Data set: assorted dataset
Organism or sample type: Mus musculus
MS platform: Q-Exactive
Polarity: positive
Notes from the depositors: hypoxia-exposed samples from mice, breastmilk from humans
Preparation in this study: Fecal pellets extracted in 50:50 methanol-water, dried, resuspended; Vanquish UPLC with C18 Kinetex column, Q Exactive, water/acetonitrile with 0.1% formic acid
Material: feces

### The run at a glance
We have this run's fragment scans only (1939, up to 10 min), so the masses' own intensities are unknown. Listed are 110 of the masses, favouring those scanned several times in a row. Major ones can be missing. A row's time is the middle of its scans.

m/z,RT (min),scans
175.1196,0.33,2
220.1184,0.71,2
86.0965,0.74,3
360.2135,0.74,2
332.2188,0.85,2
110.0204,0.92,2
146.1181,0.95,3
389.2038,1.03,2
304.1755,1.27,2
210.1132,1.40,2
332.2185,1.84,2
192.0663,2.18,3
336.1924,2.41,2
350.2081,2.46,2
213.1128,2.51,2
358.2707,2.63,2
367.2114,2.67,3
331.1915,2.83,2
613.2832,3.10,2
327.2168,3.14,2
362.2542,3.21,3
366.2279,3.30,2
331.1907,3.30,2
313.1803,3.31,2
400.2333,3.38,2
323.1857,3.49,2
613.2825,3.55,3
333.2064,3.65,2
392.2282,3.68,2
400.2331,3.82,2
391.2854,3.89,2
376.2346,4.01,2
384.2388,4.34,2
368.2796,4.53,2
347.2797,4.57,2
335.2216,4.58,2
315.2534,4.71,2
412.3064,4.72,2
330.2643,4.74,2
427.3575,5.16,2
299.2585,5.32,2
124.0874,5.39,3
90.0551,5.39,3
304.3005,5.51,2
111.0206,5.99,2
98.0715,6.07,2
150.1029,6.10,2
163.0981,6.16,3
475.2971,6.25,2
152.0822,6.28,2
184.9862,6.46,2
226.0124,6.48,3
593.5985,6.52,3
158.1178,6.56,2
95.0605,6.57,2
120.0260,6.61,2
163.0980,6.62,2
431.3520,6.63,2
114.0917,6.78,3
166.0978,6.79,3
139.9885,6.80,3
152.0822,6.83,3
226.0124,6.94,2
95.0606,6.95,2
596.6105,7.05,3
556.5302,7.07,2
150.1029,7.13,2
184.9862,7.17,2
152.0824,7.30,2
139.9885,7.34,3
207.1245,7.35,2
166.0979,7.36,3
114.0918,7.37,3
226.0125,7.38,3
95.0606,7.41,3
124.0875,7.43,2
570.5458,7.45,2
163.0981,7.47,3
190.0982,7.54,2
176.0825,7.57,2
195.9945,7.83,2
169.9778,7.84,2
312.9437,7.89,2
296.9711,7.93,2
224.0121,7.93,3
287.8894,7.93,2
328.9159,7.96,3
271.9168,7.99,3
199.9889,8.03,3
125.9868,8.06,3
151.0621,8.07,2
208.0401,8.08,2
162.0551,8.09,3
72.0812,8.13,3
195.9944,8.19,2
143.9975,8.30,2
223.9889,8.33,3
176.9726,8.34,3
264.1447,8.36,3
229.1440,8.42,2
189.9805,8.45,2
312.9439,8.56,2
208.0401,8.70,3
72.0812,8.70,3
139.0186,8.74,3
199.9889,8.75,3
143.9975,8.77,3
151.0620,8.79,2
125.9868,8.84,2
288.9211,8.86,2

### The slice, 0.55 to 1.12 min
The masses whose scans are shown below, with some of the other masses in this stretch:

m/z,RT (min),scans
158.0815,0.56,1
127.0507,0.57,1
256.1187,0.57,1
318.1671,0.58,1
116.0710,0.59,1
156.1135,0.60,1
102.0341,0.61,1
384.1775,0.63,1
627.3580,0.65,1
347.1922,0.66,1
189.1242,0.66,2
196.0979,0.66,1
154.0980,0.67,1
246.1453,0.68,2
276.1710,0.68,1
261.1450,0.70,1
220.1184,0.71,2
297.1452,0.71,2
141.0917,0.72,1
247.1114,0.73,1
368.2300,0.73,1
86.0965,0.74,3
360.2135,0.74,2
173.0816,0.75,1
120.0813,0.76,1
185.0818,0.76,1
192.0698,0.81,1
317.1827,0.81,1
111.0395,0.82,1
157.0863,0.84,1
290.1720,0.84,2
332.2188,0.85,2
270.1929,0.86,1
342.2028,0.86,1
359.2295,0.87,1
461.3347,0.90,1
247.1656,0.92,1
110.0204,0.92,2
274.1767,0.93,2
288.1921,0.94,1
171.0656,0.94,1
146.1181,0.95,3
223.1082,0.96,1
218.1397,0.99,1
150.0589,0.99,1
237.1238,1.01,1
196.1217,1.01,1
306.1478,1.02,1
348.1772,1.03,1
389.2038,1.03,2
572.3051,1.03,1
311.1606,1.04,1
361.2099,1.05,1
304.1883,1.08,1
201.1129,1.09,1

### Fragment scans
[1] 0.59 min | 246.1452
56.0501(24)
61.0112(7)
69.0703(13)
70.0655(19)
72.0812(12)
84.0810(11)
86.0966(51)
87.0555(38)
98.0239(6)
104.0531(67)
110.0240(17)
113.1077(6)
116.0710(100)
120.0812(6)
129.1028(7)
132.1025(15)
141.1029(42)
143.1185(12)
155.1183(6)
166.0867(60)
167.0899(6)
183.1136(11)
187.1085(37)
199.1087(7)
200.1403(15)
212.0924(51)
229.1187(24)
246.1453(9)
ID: Ion C10H20N3O4+, likely [M+H]+ of C10H19N3O4; structure open.
Fragment ions: 56.0501 = C3H6N+; 69.0703 = C5H9+; 70.0655 = C4H8N+; 72.0812 = C4H10N+; 84.0810 = C5H10N+; 86.0966 = C5H12N+; 87.0555 = C3H7N2O+; 98.0239 = C4H4NO2+; 110.0240 = C5H4NO2+; 113.1077 = C6H13N2+; 116.0710 = C5H10NO2+; 120.0812 = C8H10N+; 129.1028 = C6H13N2O+; 132.1025 = C6H14NO2+; 141.1029 = C7H13N2O+; 143.1185 = C7H15N2O+; 155.1183 = C8H15N2O+; 166.0867 = C9H12NO2+; 183.1136 = C9H15N2O2+; 187.1085 = C8H15N2O3+; 199.1087 = C9H15N2O3+; 200.1403 = C9H18N3O2+; 229.1187 = C10H17N2O4+; 246.1453 = C10H20N3O4+ precursor
Structure candidates for C10H19N3O4 [M+H]+, most likely first: Asparaginyl-Isoleucine, CCC(C)C(NC(=O)C(N)CC(N)=O)C(=O)O, p=0.07; Asn-Leu, CC(C)CC(NC(=O)C(N)CC(N)=O)C(=O)O, p=0.05; none of these, p=0.88

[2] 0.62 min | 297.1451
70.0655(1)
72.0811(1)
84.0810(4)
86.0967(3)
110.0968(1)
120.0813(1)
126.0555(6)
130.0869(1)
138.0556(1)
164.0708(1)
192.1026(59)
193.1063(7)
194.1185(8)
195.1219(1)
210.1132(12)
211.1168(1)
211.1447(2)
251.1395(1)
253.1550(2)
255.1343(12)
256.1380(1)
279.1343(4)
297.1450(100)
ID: Ion C14H21N2O5+, likely [M+H]+ of C14H20N2O5; structure open.
Fragment ions: 84.0810 = C5H10N+; 86.0967 = C5H12N+; 126.0555 = C6H8NO2+; 192.1026 = C11H14NO2+; 194.1185 = C11H16NO2+; 210.1132 = C11H16NO3+; 253.1550 = C13H21N2O3+; 255.1343 = C12H19N2O4+; 279.1343 = C14H19N2O4+; 297.1450 = C14H21N2O5+ precursor
Structure candidates for C14H20N2O5 [M+H]+, most likely first: CC(=O)NC(CCCCn1cc(O)c(=O)cc1C)C(=O)O (in silico), p=0.10; CC(=O)NC(CCCCn1ccc(=O)c(O)c1C)C(=O)O (in silico), p=0.05; CC(=O)NC(CCCCNCC(=O)c1ccco1)C(=O)O (in silico), p=0.03; none of these, p=0.82

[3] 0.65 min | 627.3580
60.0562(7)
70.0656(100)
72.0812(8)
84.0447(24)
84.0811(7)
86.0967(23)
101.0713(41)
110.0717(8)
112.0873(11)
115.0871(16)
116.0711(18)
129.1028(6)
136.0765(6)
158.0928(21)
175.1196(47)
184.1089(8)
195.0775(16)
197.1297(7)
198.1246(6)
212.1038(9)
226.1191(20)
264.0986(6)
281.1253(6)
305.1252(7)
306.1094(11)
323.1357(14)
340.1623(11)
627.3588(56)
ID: Ion C26H47N10O8+, likely [M+H]+ of C26H46N10O8; structure open.
Fragment ions: 70.0656 = C4H8N+; 72.0812 = C4H10N+; 84.0447 = C4H6NO+; 84.0811 = C5H10N+; 86.0967 = C5H12N+; 101.0713 = C4H9N2O+; 110.0717 = C5H8N3+; 112.0873 = C5H10N3+; 115.0871 = C5H11N2O+; 116.0711 = C5H10NO2+; 129.1028 = C6H13N2O+; 136.0765 = C8H10NO+; 158.0928 = C6H12N3O2+; 175.1196 = C6H15N4O2+; 184.1089 = C8H14N3O2+; 195.0775 = C9H11N2O3+; 197.1297 = C10H17N2O2+; 198.1246 = C9H16N3O2+; 212.1038 = C9H14N3O3+; 226.1191 = C10H16N3O3+; 264.0986 = C12H14N3O4+; 281.1253 = C12H17N4O4+; 306.1094 = C14H16N3O5+; 323.1357 = C14H19N4O5+; 340.1623 = C14H22N5O5+; 627.3588 = C26H47N10O8+ precursor

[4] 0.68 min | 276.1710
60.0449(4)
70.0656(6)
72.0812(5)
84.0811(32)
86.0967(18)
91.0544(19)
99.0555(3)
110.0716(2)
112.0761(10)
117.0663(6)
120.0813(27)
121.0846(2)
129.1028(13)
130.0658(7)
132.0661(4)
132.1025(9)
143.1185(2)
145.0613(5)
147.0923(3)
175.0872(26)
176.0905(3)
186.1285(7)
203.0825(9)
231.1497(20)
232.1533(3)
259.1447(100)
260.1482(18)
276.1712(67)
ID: Composition C15H22N3O2+; not identified further.
Fragment ions: 70.0656 = C4H8N+; 72.0812 = C4H10N+; 84.0811 = C5H10N+; 86.0967 = C5H12N+; 91.0544 = C7H7+; 112.0761 = C6H10NO+; 117.0663 = C4H9N2O2+; 120.0813 = C8H10N+; 129.1028 = C6H13N2O+; 130.0658 = C9H8N+; 132.1025 = C6H14NO2+; 175.0872 = C10H11N2O+; 186.1285 = C13H16N+; 203.0825 = C11H11N2O2+; 231.1497 = C14H19N2O+; 259.1447 = C15H19N2O2+; 276.1712 = C15H22N3O2+ precursor
Structure candidates for C15H21N3O2 [M+H]+, most likely first: 3-(4-aminobutyl)-6-benzylpiperazine-2,5-dione, NCCCCC1NC(=O)C(Cc2ccccc2)NC1=O, p=0.41; none of these, p=0.59

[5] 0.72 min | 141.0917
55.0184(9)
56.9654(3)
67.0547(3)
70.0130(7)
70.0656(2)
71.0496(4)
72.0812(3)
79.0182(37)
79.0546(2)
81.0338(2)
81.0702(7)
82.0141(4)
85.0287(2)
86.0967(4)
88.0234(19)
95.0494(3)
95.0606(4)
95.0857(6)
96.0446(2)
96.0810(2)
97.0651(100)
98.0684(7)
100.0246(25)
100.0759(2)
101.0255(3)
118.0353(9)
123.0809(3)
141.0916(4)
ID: Best ion formula, uncertain: C8H13O2+.
Fragment ions: 55.0184 = C3H3O+; 79.0182 = C5H3O+; 81.0702 = C6H9+; 95.0857 = C7H11+; 97.0651 = C6H9O+; 141.0916 = C8H13O2+ precursor

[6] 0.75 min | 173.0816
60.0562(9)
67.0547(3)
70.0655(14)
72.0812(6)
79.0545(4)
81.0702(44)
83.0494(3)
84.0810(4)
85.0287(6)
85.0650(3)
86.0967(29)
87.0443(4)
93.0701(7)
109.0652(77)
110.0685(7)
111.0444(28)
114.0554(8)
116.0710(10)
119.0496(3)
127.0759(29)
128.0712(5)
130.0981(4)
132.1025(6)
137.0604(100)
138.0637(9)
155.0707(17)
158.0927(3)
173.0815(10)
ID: Losses from the precursor: H2O to 155.0707, 2 H2O to 137.0604, CH2O2 to 127.0759, CH2O2 + H2O to 109.0652. Fragments with one fitting formula: 155.0707 C8H11O3+, 128.0712 C6H10NO2+, 127.0759 C7H11O2+, 116.0710 C5H10NO2+, 114.0554 C5H8NO2+, 111.0444 C6H7O2+, 109.0652 C7H9O+, 93.0701 C7H9+, 85.0287 C4H5O2+, 81.0702 C6H9+, 70.0655 C4H8N+.

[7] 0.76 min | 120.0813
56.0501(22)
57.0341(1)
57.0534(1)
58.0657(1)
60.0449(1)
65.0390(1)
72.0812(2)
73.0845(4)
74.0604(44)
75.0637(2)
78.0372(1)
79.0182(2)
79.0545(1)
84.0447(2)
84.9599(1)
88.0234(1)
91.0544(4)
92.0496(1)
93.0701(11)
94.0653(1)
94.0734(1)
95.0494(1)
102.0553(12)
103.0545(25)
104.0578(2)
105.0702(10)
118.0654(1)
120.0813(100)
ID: Composition C8H10N+; not identified further.

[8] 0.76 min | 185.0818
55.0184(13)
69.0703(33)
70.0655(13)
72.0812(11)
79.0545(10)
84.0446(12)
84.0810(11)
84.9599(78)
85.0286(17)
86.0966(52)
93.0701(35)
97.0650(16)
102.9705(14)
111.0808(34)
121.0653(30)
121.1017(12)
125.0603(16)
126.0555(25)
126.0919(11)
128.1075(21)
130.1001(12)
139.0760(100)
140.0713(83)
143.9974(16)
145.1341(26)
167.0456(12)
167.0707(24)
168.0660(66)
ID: Losses from the precursor: H2O to 167.0707, CH2O2 to 139.0760, CH2O2 + H2O to 121.0653, C2H2O3 to 111.0808. Fragments with one fitting formula: 140.0713 C7H10NO2+, 139.0760 C8H11O2+, 126.0555 C6H8NO2+, 125.0603 C7H9O2+, 121.0653 C8H9O+, 111.0808 C7H11O+, 97.0650 C6H9O+, 93.0701 C7H9+, 85.0286 C4H5O2+, 79.0545 C6H7+, 69.0703 C5H9+, 55.0184 C3H3O+.

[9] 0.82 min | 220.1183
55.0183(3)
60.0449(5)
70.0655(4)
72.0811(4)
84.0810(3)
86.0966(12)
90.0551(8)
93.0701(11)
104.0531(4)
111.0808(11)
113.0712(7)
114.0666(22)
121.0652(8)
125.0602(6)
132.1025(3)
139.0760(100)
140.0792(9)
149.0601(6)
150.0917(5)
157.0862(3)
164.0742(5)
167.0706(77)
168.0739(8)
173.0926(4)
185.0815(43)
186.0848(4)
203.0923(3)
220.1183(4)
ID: Ion C9H18NO5+, likely [M+NH4]+ of C9H14O5; structure open.
Fragment ions: 93.0701 = C7H9+; 111.0808 = C7H11O+; 121.0652 = C8H9O+; 125.0602 = C7H9O2+; 139.0760 = C8H11O2+; 149.0601 = C9H9O2+; 167.0706 = C9H11O3+; 185.0815 = C9H13O4+; 220.1183 = C9H18NO5+ precursor
Structure candidates for C9H14O5 [M+NH4]+, most likely first: 5-oxononanedioic acid, O=C(O)CCCC(=O)CCCC(=O)O, p=0.06; 4-oxononanedioic acid, O=C(O)CCCCC(=O)CCC(=O)O, p=0.05; none of these, p=0.89

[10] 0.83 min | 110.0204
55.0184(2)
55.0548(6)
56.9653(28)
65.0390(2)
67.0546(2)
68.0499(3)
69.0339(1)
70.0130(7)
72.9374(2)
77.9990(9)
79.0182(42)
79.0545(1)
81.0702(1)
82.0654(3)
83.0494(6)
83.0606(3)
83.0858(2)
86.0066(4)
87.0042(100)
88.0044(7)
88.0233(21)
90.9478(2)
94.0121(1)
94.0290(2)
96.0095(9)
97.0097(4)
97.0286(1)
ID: Not annotated.

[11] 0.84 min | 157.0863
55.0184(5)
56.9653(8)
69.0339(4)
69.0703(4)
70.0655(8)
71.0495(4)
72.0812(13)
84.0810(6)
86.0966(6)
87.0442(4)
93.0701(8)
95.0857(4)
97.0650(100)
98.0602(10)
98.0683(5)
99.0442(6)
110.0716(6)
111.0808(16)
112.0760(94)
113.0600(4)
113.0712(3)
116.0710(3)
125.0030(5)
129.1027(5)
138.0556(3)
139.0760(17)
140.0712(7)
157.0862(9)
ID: Composition C8H13O3+; not identified further.
Fragment ions: 55.0184 = C3H3O+; 69.0339 = C4H5O+; 71.0495 = C4H7O+; 87.0442 = C4H7O2+; 93.0701 = C7H9+; 97.0650 = C6H9O+; 99.0442 = C5H7O2+; 111.0808 = C7H11O+; 139.0760 = C8H11O2+; 157.0862 = C8H13O3+ precursor

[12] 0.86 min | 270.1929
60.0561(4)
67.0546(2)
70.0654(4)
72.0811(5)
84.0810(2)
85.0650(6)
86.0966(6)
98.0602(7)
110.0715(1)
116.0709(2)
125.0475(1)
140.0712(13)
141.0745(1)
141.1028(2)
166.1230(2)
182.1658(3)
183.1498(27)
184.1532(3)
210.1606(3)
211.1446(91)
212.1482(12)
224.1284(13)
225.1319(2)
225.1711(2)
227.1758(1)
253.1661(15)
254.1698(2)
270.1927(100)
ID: Ion C12H24N5O2+, likely [M+H]+ of C12H23N5O2; structure open.
Fragment ions: 70.0654 = C4H8N+; 72.0811 = C4H10N+; 85.0650 = C5H9O+; 86.0966 = C5H12N+; 98.0602 = C5H8NO+; 140.0712 = C7H10NO2+; 183.1498 = C10H19N2O+; 211.1446 = C11H19N2O2+; 224.1284 = C10H16N4O2+•; 253.1661 = C12H21N4O2+; 270.1927 = C12H24N5O2+ precursor
Structure candidates for C12H23N5O2 [M+H]+, most likely first: cyclo(L-Leu-Arg), CC(C)CC1NC(=O)C(CCCNC(=N)N)NC1=O, p=0.45; CCC(C)C1NC(=O)C(CCCNC(=N)N)NC1=O (in silico), p=0.04; none of these, p=0.51

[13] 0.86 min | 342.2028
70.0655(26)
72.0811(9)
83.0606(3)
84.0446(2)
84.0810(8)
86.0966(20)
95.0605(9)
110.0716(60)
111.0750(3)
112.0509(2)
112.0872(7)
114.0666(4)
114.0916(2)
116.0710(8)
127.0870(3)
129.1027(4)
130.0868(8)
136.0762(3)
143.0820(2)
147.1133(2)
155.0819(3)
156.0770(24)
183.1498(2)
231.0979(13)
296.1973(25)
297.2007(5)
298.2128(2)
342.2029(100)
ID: Composition C16H28N3O5+; not identified further. This ion alone may not settle the call.
Fragment ions: 70.0655 = C4H8N+; 72.0811 = C4H10N+; 83.0606 = C4H7N2+; 84.0810 = C5H10N+; 86.0966 = C5H12N+; 95.0605 = C5H7N2+; 110.0716 = C5H8N3+; 112.0872 = C5H10N3+; 114.0666 = C4H8N3O+; 116.0710 = C5H10NO2+; 127.0870 = C6H11N2O+; 129.1027 = C6H13N2O+; 130.0868 = C6H12NO2+; 136.0762 = C8H10NO+; 155.0819 = C7H11N2O2+; 156.0770 = C6H10N3O2+; 231.0979 = C9H15N2O5+; 296.1973 = C15H26N3O3+; 342.2029 = C16H28N3O5+ precursor

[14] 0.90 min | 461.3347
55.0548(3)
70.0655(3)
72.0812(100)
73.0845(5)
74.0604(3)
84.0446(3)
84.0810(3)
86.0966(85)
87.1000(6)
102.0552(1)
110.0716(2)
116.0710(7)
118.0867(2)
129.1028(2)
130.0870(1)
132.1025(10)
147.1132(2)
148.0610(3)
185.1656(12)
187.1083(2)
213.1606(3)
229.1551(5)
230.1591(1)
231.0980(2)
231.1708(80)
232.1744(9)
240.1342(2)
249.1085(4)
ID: Composition C22H45N4O6+; not identified further.
Fragment ions: 72.0812 = C4H10N+; 86.0966 = C5H12N+; 116.0710 = C5H10NO2+; 132.1025 = C6H14NO2+; 185.1656 = C10H21N2O+; 229.1551 = C11H21N2O3+; 231.1708 = C11H23N2O3+

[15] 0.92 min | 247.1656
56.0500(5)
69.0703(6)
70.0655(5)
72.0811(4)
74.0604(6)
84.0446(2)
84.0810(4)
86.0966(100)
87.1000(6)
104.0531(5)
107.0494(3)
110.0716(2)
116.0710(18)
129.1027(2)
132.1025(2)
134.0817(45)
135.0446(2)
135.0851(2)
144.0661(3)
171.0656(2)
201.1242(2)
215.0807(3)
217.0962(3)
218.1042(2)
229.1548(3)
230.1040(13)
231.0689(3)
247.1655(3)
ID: Composition C11H23N2O4+; not identified further.
Fragment ions: 56.0500 = C3H6N+; 69.0703 = C5H9+; 70.0655 = C4H8N+; 74.0604 = C3H8NO+; 84.0810 = C5H10N+; 86.0966 = C5H12N+; 116.0710 = C5H10NO2+; 134.0817 = C5H12NO3+; 247.1655 = C11H23N2O4+ precursor

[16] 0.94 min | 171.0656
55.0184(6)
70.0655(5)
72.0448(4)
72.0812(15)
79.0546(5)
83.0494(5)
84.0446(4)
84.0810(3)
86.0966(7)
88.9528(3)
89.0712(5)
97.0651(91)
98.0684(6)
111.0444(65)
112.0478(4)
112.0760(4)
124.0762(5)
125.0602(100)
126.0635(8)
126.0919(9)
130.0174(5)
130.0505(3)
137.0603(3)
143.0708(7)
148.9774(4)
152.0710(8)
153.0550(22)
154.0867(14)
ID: Ion C8H11O4+, likely [M+H]+ of C8H10O4; structure open.
Fragment ions: 55.0184 = C3H3O+; 79.0546 = C6H7+; 83.0494 = C5H7O+; 97.0651 = C6H9O+; 111.0444 = C6H7O2+; 125.0602 = C7H9O2+; 143.0708 = C7H11O3+; 153.0550 = C8H9O3+

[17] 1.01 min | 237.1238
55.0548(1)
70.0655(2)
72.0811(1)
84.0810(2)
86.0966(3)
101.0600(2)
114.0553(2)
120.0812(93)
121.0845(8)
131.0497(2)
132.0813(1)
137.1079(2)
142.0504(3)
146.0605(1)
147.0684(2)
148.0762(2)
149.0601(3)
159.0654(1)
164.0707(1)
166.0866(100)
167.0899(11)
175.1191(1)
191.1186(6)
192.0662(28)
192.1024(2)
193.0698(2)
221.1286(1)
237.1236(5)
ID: Composition C12H17N2O3+; not identified further. Class: Carboxylic acids and derivatives.
Fragment ions: 120.0812 = C8H10N+; 166.0866 = C9H12NO2+; 191.1186 = C11H15N2O+; 192.0662 = C10H10NO3+; 237.1236 = C12H17N2O3+ precursor
Structure candidates for C12H16N2O3 [M+H]+, most likely first: Ala-phe, CC(N)C(=O)NC(Cc1ccccc1)C(=O)O, p=0.29; 2-(ethylcarbamoylamino)-3-phenylpropanoic acid, CCNC(=O)NC(Cc1ccccc1)C(=O)O, p=0.08; beta-Ala-Phe, NCCC(=O)NC(Cc1ccccc1)C(=O)O, p=0.03; none of these, p=0.60

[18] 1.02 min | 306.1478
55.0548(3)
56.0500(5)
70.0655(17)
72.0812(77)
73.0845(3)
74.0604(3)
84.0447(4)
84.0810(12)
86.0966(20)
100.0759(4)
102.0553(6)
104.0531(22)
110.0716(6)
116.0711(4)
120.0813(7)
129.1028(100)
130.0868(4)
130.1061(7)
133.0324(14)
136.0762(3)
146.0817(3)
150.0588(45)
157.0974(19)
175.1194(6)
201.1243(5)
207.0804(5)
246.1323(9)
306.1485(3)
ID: Ion C12H24N3O4S+, likely [M+H]+ of C12H23N3O4S; structure open.
Fragment ions: 56.0500 = C3H6N+; 70.0655 = C4H8N+; 72.0812 = C4H10N+; 84.0810 = C5H10N+; 86.0966 = C5H12N+; 100.0759 = C5H10NO+; 102.0553 = C4H8NO2+; 104.0531 = C4H10NS+; 110.0716 = C5H8N3+; 120.0813 = C8H10N+; 129.1028 = C6H13N2O+; 133.0324 = C5H9O2S+; 150.0588 = C5H12NO2S+; 157.0974 = C7H13N2O2+; 201.1243 = C9H17N2O3+; 207.0804 = C7H15N2O3S+; 306.1485 = C12H24N3O4S+ precursor
Structure candidates for C12H23N3O4S [M+H]+, most likely first: Val-Gly-Met, CSCCC(NC(=O)CNC(=O)C(N)C(C)C)C(=O)O, p=0.23; Gly-Val-Met, CSCCC(NC(=O)C(NC(=O)CN)C(C)C)C(=O)O, p=0.10; none of these, p=0.67

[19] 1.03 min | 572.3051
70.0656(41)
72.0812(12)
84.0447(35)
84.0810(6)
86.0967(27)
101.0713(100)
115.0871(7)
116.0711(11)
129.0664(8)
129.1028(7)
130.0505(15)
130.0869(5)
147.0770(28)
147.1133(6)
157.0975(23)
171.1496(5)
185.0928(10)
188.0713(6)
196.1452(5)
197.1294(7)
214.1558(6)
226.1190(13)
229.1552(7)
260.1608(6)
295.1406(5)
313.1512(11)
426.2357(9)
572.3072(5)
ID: Ion C24H42N7O9+, likely [M+H]+ of C24H41N7O9; structure open. Class: Polypeptides.
Fragment ions: 70.0656 = C4H8N+; 72.0812 = C4H10N+; 84.0447 = C4H6NO+; 84.0810 = C5H10N+; 86.0967 = C5H12N+; 101.0713 = C4H9N2O+; 115.0871 = C5H11N2O+; 116.0711 = C5H10NO2+; 129.0664 = C5H9N2O2+; 129.1028 = C6H13N2O+; 130.0505 = C5H8NO3+; 130.0869 = C6H12NO2+; 147.0770 = C5H11N2O3+; 147.1133 = C6H15N2O2+; 157.0975 = C7H13N2O2+; 171.1496 = C9H19N2O+; 185.0928 = C8H13N2O3+; 188.0713 = C11H10NO2+; 196.1452 = C10H18N3O+; 197.1294 = C10H17N2O2+; 214.1558 = C10H20N3O2+; 226.1190 = C10H16N3O3+; 229.1552 = C11H21N2O3+; 260.1608 = C11H22N3O4+; 426.2357 = C19H32N5O6+; 572.3072 = C24H42N7O9+ precursor

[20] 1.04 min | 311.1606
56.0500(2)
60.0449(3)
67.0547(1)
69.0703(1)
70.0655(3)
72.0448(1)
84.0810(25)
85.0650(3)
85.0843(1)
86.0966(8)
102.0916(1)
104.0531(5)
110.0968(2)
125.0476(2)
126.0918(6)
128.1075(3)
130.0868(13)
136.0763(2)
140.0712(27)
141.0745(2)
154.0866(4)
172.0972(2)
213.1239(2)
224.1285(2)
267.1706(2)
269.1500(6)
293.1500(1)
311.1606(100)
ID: Ion C15H23N2O5+, likely [M+H]+ of C15H22N2O5; structure open.
Fragment ions: 56.0500 = C3H6N+; 60.0449 = C2H6NO+; 67.0547 = C5H7+; 69.0703 = C5H9+; 70.0655 = C4H8N+; 72.0448 = C3H6NO+; 84.0810 = C5H10N+; 85.0650 = C5H9O+; 86.0966 = C5H12N+; 102.0916 = C5H12NO+; 110.0968 = C7H12N+; 126.0918 = C7H12NO+; 128.1075 = C7H14NO+; 130.0868 = C6H12NO2+; 136.0763 = C8H10NO+; 140.0712 = C7H10NO2+; 154.0866 = C8H12NO2+; 172.0972 = C8H14NO3+; 213.1239 = C10H17N2O3+; 224.1285 = C12H18NO3+; 267.1706 = C14H23N2O3+; 269.1500 = C13H21N2O4+; 293.1500 = C15H21N2O4+; 311.1606 = C15H23N2O5+ precursor
Structure candidates for C15H22N2O5 [M+H]+, most likely first: COc1cn(CCCCC(NC(C)=O)C(=O)O)c(C)cc1=O (in silico), p=0.07; CCc1c(O)c(=O)ccn1CCCCC(NC(C)=O)C(=O)O (in silico), p=0.03; none of these, p=0.90

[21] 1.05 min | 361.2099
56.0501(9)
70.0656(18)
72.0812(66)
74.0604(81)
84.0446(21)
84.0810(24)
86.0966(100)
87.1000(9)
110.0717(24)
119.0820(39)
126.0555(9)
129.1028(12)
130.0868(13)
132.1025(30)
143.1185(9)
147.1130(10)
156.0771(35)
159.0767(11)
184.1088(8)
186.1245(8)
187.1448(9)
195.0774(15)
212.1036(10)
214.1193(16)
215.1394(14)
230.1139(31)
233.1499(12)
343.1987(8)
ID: Ion C15H29N4O6+, likely [M+H]+ of C15H28N4O6; structure open.
Fragment ions: 56.0501 = C3H6N+; 70.0656 = C4H8N+; 72.0812 = C4H10N+; 74.0604 = C3H8NO+; 84.0446 = C4H6NO+; 84.0810 = C5H10N+; 86.0966 = C5H12N+; 110.0717 = C5H8N3+; 119.0820 = C4H11N2O2+; 126.0555 = C6H8NO2+; 129.1028 = C6H13N2O+; 130.0868 = C6H12NO2+; 132.1025 = C6H14NO2+; 143.1185 = C7H15N2O+; 147.1130 = C6H15N2O2+; 156.0771 = C6H10N3O2+; 159.0767 = C6H11N2O3+; 184.1088 = C8H14N3O2+; 186.1245 = C8H16N3O2+; 187.1448 = C9H19N2O2+; 195.0774 = C9H11N2O3+; 212.1036 = C9H14N3O3+; 214.1193 = C9H16N3O3+; 215.1394 = C10H19N2O3+; 230.1139 = C9H16N3O4+; 233.1499 = C10H21N2O4+; 343.1987 = C15H27N4O5+

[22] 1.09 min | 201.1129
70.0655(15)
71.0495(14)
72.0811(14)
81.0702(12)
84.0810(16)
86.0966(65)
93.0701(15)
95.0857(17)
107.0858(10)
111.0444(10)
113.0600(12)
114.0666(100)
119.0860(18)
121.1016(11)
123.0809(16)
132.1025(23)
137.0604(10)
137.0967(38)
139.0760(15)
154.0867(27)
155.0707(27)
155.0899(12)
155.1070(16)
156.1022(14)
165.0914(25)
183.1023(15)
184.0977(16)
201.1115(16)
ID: Losses from the precursor: 2 H2O to 165.0914, CH2O2 to 155.1070, C2H6O to 155.0707, CH2O2 + H2O to 137.0967. Fragments with one fitting formula: 156.1022 C8H14NO2+, 155.1070 C9H15O2+, 155.0707 C8H11O3+, 154.0867 C8H12NO2+, 139.0760 C8H11O2+, 137.0967 C9H13O+, 132.1025 C6H14NO2+, 123.0809 C8H11O+, 113.0600 C6H9O2+, 111.0444 C6H7O2+, 107.0858 C8H11+, 95.0857 C7H11+, 93.0701 C7H9+, 84.0810 C5H10N+, 81.0702 C6H9+, 72.0811 C4H10N+, 71.0495 C4H7O+, 70.0655 C4H8N+.

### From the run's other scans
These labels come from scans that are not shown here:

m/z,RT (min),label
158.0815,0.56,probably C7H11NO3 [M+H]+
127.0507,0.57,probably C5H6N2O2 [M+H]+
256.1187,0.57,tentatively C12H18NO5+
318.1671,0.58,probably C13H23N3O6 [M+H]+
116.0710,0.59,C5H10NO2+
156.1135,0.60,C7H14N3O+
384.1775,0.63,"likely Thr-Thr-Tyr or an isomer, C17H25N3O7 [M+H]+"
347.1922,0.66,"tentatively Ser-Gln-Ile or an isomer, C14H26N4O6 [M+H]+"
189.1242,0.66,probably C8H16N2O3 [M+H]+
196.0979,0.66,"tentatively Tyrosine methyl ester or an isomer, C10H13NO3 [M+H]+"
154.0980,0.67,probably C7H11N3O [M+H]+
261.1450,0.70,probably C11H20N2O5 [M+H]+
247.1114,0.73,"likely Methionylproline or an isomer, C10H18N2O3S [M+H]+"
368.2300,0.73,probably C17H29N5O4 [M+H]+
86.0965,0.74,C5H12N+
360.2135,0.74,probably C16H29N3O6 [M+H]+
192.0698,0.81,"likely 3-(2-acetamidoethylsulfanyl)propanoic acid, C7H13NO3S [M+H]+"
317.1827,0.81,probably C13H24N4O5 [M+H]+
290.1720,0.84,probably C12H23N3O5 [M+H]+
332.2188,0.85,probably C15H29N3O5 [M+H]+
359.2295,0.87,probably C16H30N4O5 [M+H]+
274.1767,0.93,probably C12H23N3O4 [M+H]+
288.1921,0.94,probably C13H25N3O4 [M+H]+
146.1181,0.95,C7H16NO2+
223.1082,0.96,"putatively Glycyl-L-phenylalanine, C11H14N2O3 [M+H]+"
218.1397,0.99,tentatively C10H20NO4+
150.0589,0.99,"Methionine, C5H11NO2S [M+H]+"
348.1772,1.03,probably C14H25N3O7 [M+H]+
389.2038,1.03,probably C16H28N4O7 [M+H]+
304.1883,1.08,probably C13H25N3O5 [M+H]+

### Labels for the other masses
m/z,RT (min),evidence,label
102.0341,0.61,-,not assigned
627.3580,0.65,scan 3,probably C26H46N10O8 [M+H]+
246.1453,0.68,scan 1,probably C10H19N3O4 [M+H]+
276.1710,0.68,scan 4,C15H22N3O2+
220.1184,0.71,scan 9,probably C9H14O5 [M+NH4]+
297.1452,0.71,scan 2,probably C14H20N2O5 [M+H]+
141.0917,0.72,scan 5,tentatively C8H13O2+
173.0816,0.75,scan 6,not assigned
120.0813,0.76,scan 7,probably C8H10N+
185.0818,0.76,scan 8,not assigned
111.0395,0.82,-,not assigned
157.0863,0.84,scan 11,C8H13O3+
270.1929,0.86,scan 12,probably C12H23N5O2 [M+H]+
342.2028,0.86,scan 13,probably C16H28N3O5+
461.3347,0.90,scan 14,C22H45N4O6+
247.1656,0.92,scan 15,C11H23N2O4+
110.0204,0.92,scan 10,not assigned
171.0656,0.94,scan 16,probably C8H10O4 [M+H]+
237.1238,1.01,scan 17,C12H17N2O3+
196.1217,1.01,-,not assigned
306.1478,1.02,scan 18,probably C12H23N3O4S [M+H]+
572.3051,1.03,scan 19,probably C24H41N7O9 [M+H]+
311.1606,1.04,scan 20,probably C15H22N2O5 [M+H]+
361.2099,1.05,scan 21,probably C15H28N4O6 [M+H]+
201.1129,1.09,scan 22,not assigned